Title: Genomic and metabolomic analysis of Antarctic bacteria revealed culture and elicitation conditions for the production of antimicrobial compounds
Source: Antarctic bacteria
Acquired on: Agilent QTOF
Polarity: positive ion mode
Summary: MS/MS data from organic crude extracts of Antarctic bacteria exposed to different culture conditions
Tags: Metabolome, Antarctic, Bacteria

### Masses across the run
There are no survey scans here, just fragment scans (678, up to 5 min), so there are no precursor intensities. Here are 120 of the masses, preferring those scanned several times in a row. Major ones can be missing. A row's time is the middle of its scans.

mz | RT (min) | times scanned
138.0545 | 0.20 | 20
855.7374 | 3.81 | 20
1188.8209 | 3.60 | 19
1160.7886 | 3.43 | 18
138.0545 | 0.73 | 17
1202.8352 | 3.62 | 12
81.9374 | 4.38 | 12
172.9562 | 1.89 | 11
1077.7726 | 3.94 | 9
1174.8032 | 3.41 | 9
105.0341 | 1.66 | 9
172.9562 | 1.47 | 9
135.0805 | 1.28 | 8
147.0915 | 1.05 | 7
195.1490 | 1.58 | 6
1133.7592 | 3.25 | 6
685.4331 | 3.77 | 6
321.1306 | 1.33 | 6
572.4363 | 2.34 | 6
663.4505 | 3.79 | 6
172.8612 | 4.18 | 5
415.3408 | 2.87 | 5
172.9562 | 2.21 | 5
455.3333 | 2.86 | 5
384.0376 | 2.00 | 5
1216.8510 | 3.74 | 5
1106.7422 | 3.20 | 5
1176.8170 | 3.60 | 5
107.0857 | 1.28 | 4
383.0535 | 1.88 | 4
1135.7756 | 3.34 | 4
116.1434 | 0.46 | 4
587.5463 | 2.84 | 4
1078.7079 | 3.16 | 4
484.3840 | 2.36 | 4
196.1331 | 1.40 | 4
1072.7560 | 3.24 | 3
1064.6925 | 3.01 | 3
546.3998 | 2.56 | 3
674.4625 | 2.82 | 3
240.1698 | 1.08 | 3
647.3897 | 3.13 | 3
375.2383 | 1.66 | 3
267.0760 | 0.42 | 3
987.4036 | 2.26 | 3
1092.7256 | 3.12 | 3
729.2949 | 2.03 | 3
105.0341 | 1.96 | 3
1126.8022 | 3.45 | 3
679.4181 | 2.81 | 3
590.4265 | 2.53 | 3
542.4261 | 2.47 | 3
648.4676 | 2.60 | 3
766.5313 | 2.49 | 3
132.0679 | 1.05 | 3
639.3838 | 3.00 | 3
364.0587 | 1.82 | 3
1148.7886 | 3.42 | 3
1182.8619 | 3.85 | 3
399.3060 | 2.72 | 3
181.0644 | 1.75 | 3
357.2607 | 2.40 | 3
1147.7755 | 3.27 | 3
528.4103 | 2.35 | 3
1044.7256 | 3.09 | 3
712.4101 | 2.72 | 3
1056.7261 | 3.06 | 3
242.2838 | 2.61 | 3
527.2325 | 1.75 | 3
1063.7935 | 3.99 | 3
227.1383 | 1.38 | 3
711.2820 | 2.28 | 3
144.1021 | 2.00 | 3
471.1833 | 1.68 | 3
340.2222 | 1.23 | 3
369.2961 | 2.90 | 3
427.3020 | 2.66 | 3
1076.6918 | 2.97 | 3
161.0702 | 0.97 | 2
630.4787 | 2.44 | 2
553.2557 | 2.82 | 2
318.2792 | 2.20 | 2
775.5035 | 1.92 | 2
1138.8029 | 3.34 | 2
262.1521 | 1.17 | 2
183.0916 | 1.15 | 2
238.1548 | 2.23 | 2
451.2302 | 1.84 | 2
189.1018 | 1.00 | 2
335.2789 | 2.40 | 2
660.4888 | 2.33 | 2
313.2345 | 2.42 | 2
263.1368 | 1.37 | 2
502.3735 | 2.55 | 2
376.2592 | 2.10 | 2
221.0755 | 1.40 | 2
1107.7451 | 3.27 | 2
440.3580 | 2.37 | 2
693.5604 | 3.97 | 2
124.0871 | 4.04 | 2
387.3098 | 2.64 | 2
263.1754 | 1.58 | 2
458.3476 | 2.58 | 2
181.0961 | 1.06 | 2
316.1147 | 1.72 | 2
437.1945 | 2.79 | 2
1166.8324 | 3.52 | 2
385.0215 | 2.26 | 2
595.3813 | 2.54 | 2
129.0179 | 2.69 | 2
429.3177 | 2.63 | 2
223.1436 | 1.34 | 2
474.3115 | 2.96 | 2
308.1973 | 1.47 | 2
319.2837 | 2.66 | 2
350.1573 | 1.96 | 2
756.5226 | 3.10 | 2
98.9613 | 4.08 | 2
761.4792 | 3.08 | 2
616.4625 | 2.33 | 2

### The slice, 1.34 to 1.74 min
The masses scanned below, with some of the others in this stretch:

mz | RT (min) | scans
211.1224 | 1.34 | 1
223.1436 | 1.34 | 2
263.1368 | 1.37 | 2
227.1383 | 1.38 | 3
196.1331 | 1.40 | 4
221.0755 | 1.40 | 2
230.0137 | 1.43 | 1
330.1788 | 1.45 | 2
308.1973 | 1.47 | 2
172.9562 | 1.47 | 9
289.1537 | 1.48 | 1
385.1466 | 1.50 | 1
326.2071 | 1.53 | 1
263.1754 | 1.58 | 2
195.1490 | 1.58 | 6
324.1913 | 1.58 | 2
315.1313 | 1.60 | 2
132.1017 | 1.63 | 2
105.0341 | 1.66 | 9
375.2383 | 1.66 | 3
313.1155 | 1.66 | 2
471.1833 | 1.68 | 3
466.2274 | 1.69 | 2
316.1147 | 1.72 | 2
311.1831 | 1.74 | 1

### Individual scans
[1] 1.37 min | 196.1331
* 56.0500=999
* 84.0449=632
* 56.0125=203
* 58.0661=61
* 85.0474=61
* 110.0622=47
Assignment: Ion formula C11H18NO2+; adduct and structure open. Estimated probability 1.00.
Peak formulas, by exact mass: 84.0449: C4H6NO+; 58.0661: C3H8N+; 56.0500: C3H6N+; 56.0125: C2H2NO+

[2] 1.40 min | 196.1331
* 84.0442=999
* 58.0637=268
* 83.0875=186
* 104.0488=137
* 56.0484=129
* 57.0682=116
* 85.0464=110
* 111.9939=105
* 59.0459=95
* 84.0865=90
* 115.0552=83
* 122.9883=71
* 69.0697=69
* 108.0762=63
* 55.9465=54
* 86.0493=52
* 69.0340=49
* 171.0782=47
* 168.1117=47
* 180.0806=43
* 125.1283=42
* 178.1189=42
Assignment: Ion formula C11H18NO2+; adduct and structure open. Estimated probability 0.98.
Peak formulas, by exact mass: 115.0552: C9H7+; 104.0488: C7H6N+; 84.0442: C4H6NO+; 69.0697: C5H9+; 69.0340: C4H5O+; 58.0637: C3H8N+; 57.0682: C4H9+; 56.0484: C3H6N+

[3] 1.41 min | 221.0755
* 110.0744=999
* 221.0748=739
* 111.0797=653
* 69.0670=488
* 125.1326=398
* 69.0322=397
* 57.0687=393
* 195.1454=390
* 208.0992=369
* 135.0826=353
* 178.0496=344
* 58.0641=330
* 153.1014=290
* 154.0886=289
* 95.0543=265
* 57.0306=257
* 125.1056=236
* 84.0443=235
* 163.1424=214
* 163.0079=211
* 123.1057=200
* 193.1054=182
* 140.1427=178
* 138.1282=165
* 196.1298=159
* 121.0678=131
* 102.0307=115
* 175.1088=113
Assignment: Small ions: 84.0443 C4H6NO+, 58.0641 C3H8N+, 57.0687 C4H9+. Commonly read as 84.0443 (glutamate or glutamine fragment), though other structures fit. Formula: undetermined. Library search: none.

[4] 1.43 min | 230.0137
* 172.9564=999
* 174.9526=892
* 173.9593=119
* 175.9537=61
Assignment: Tentative composition C10H10Cl2NO+. Much of the strong signal is not assigned to this ion.

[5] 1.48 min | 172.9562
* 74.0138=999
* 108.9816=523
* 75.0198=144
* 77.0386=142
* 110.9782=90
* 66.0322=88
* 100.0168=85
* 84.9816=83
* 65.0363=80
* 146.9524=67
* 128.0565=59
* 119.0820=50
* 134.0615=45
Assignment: Tentative composition C7H3Cl2O+. Possibly formed in the source. Estimated probability 0.67.

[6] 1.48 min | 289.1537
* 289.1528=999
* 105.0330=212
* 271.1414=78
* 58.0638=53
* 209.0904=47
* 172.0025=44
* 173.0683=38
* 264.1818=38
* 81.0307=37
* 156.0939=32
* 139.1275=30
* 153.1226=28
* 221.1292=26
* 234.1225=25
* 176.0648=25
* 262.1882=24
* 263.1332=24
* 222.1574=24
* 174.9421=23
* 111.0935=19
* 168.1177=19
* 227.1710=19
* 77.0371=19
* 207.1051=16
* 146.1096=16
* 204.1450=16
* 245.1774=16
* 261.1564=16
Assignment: Tentative composition C16H21N2O3+. Estimated probability 0.66.
Peak formulas, by exact mass: 289.1528: precursor; 271.1414: C16H19N2O2+; 261.1564: C15H21N2O2+; 221.1292: C12H17N2O2+; 209.0904: C10H13N2O3+; 105.0330: C7H5O+; 77.0371: C6H5+; 58.0638: C3H8N+

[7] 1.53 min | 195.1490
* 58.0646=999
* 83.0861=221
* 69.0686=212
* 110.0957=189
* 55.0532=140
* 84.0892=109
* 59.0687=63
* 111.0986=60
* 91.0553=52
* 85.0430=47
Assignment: Ion formula C11H19N2O+; adduct and structure open. Estimated probability 1.00.
Peak formulas, by exact mass: 110.0957: C7H12N+; 91.0553: C7H7+; 83.0861: C6H11+; 69.0686: C5H9+; 58.0646: C3H8N+; 55.0532: C4H7+

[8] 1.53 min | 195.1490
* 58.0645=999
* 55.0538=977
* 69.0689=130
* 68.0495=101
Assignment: Tentative composition C11H19N2O+. Estimated probability 0.70.
Peak formulas, by exact mass: 69.0689: C5H9+; 68.0495: C4H6N+; 58.0645: C3H8N+; 55.0538: C4H7+

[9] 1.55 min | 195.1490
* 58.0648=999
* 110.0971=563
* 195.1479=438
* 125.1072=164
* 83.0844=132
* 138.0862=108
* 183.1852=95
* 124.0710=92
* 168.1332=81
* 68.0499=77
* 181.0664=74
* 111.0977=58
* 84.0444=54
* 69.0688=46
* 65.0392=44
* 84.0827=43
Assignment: Ion formula C11H19N2O+; adduct and structure open. Estimated probability 1.00.
Peak formulas, by exact mass: 195.1479: precursor; 125.1072: C7H13N2+; 110.0971: C7H12N+; 84.0444: C4H6NO+; 83.0844: C6H11+; 69.0688: C5H9+; 68.0499: C4H6N+; 65.0392: C5H5+; 58.0648: C3H8N+

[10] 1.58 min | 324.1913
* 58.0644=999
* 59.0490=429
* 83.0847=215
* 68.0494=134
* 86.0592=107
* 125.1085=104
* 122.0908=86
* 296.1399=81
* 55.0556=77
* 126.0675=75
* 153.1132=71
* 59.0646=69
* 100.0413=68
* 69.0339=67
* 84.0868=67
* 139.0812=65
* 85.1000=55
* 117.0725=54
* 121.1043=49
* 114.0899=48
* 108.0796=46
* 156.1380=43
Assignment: Small ions: 125.1085 C7H13N2+, 86.0592 C4H8NO+, 85.1000 C6H13+, 83.0847 C6H11+, 68.0494 C4H6N+, 59.0490 C3H7O+, 58.0644 C3H8N+, 55.0556 C4H7+. Tentative formulas, best first: C16H26N3O4+, score 0.27. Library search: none.

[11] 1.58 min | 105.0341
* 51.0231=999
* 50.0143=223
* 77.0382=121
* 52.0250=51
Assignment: Tentative composition C7H5O+. Estimated probability 0.85.
Structure candidates for C7H4O [M+H]+, most likely first: 15% bicyclo[4.1.0]hepta-1,3,5-trien-7-one, O=c1c2ccccc12; 6% C#CC=CC#CC=O (in silico); 3% bicyclo[2.2.0]hexa-1(4),2,5-triene-2-carbaldehyde, O=Cc1cc2ccc1=2; 76% something else
Peak formulas, by exact mass: 77.0382: C6H5+; 51.0231: C4H3+

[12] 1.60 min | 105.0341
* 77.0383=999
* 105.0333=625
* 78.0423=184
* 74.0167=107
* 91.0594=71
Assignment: Tentative composition C7H5O+. A better scan would help confirm this. Estimated probability 0.83.
Structure candidates for C7H4O [M+H]+, most likely first: 11% bicyclo[4.1.0]hepta-1,3,5-trien-7-one, O=c1c2ccccc12; 4% C#CC=CC#CC=O (in silico); 85% something else
Peak formulas, by exact mass: 105.0333: precursor; 77.0383: C6H5+

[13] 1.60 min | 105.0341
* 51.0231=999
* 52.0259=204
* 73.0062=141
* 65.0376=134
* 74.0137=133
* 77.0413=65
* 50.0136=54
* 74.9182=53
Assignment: Tentative composition C7H5O+. Estimated probability 0.85.
Structure candidates for C7H4O [M+H]+, most likely first: 15% bicyclo[4.1.0]hepta-1,3,5-trien-7-one, O=c1c2ccccc12; 6% C#CC=CC#CC=O (in silico); 3% bicyclo[2.2.0]hexa-1(4),2,5-triene-2-carbaldehyde, O=Cc1cc2ccc1=2; 76% something else
Peak formulas, by exact mass: 51.0231: C4H3+

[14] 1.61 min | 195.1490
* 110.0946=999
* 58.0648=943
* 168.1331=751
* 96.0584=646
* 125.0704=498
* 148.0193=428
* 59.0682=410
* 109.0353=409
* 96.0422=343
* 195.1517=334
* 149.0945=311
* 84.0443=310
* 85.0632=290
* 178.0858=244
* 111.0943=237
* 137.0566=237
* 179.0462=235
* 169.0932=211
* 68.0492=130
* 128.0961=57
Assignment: Tentative composition C11H19N2O+.

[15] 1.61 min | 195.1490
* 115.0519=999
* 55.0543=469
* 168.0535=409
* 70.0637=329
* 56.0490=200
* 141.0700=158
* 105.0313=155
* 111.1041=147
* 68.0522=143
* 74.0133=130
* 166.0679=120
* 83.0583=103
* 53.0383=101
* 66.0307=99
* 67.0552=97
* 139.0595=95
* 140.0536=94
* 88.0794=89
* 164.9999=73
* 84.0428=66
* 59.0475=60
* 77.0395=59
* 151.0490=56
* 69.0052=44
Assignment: Ion formula C11H19N2O+; adduct and structure open. A better scan would help confirm this. Much of the strong signal is not assigned to this ion.

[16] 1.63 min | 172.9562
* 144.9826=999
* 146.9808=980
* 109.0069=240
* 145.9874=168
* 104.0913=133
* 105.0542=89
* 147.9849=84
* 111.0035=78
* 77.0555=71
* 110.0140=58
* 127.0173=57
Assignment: Likely inorganic or metal-containing ion. Estimated probability 0.80.

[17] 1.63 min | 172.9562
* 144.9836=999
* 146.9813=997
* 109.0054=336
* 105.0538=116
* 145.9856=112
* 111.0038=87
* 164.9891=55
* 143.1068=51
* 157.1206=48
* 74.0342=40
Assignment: Likely inorganic or metal-containing ion. Estimated probability 0.80.

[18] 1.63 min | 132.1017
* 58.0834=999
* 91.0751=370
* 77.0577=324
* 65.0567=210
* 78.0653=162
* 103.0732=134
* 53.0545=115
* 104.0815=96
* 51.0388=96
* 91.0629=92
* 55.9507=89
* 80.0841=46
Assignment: Tentative composition C6H14NO2+. A better scan would help confirm this. Much of the strong signal is not assigned to this ion.

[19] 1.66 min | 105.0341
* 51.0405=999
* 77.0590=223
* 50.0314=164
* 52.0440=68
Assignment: Tentative composition C7H5O+. A better scan would help confirm this. Much of the strong signal is not assigned to this ion.

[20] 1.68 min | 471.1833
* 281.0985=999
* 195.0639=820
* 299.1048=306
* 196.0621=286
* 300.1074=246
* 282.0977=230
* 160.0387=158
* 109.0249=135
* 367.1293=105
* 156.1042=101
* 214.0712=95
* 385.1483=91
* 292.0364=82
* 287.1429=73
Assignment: Likely CC(O)CC(=O)OC(C)CC(=O)OC(C)CC(=O)OC(C)CC(=O)OC(C)CC(=O)O (C20H32O11, [M+Na]+). A better scan would help confirm this. Estimated probability 0.73.
Structure candidates for C20H32O11 [M+Na]+, most likely first: 73% CC(O)CC(=O)OC(C)CC(=O)OC(C)CC(=O)OC(C)CC(=O)OC(C)CC(=O)O; 27% something else
Peak formulas, by exact mass: 287.1429: C12H24NaO6+; 109.0249: C4H6NaO2+

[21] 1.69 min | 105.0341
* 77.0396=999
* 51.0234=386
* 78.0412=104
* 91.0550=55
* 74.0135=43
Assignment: Tentative composition C7H5O+. A better scan would help confirm this. Estimated probability 0.83.
Structure candidates for C7H4O [M+H]+, most likely first: 11% bicyclo[4.1.0]hepta-1,3,5-trien-7-one, O=c1c2ccccc12; 4% C#CC=CC#CC=O (in silico); 85% something else
Peak formulas, by exact mass: 77.0396: C6H5+; 51.0234: C4H3+

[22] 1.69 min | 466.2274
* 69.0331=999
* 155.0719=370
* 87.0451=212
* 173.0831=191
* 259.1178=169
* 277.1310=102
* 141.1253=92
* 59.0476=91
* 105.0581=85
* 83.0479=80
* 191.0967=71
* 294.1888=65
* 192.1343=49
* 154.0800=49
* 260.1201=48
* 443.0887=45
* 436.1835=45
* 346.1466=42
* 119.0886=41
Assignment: Comes out with scan 20, and together they fit one molecule, C20H32O11, as [M+Na]+ there and [M+NH4]+ here. That would make the ion C20H36NO11+.
Peak formulas, by exact mass: 436.1835: C18H30NO11+; 346.1466: C15H24NO8+; 294.1888: C13H28NO6+; 259.1178: C12H19O6+; 87.0451: C4H7O2+; 83.0479: C5H7O+; 69.0331: C4H5O+; 59.0476: C3H7O+

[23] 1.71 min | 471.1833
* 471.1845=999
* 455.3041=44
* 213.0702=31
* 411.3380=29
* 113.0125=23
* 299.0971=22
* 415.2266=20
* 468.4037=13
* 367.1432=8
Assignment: Ion formula C20H32NaO11+; adduct and structure open. A better scan would help confirm this.

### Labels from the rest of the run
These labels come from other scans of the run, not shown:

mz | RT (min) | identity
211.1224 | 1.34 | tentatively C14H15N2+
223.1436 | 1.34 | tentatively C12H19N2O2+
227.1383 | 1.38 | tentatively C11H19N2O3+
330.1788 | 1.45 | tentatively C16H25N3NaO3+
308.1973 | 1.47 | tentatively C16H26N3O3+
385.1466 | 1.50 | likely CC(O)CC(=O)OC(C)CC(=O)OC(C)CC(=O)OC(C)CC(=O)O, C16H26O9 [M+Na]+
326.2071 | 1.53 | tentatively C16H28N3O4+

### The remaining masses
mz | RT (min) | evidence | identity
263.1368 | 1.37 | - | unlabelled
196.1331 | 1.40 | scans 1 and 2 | C11H18NO2+
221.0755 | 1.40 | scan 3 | unlabelled
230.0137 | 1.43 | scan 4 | tentatively C10H10Cl2NO+ (the spectrum may be mixed)
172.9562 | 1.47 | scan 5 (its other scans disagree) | tentatively C7H3Cl2O+
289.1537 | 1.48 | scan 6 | tentatively C16H21N2O3+
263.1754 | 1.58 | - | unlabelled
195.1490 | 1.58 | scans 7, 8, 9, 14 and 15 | C11H19N2O+
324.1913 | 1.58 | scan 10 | unlabelled
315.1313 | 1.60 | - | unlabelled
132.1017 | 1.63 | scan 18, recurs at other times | tentatively C6H14NO2+ (the spectrum may be mixed) (perhaps background, or a peak's tail)
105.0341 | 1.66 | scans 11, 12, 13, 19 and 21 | tentatively C7H5O+
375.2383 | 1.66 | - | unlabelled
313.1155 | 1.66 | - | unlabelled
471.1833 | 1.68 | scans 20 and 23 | likely CC(O)CC(=O)OC(C)CC(=O)OC(C)CC(=O)OC(C)CC(=O)OC(C)CC(=O)O, C20H32O11 [M+Na]+
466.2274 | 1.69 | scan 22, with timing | probably [M+NH4]+ of the molecule that gives 471.1833 (C20H32O11)
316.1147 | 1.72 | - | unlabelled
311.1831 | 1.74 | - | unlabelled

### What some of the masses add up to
- At 1.68 min, 2 masses probably come from one molecule, likely CC(O)CC(=O)OC(C)CC(=O)OC(C)CC(=O)OC(C)CC(=O)OC(C)CC(=O)O (C20H32O11): 471.1833 [M+Na]+ and 466.2274 [M+NH4]+.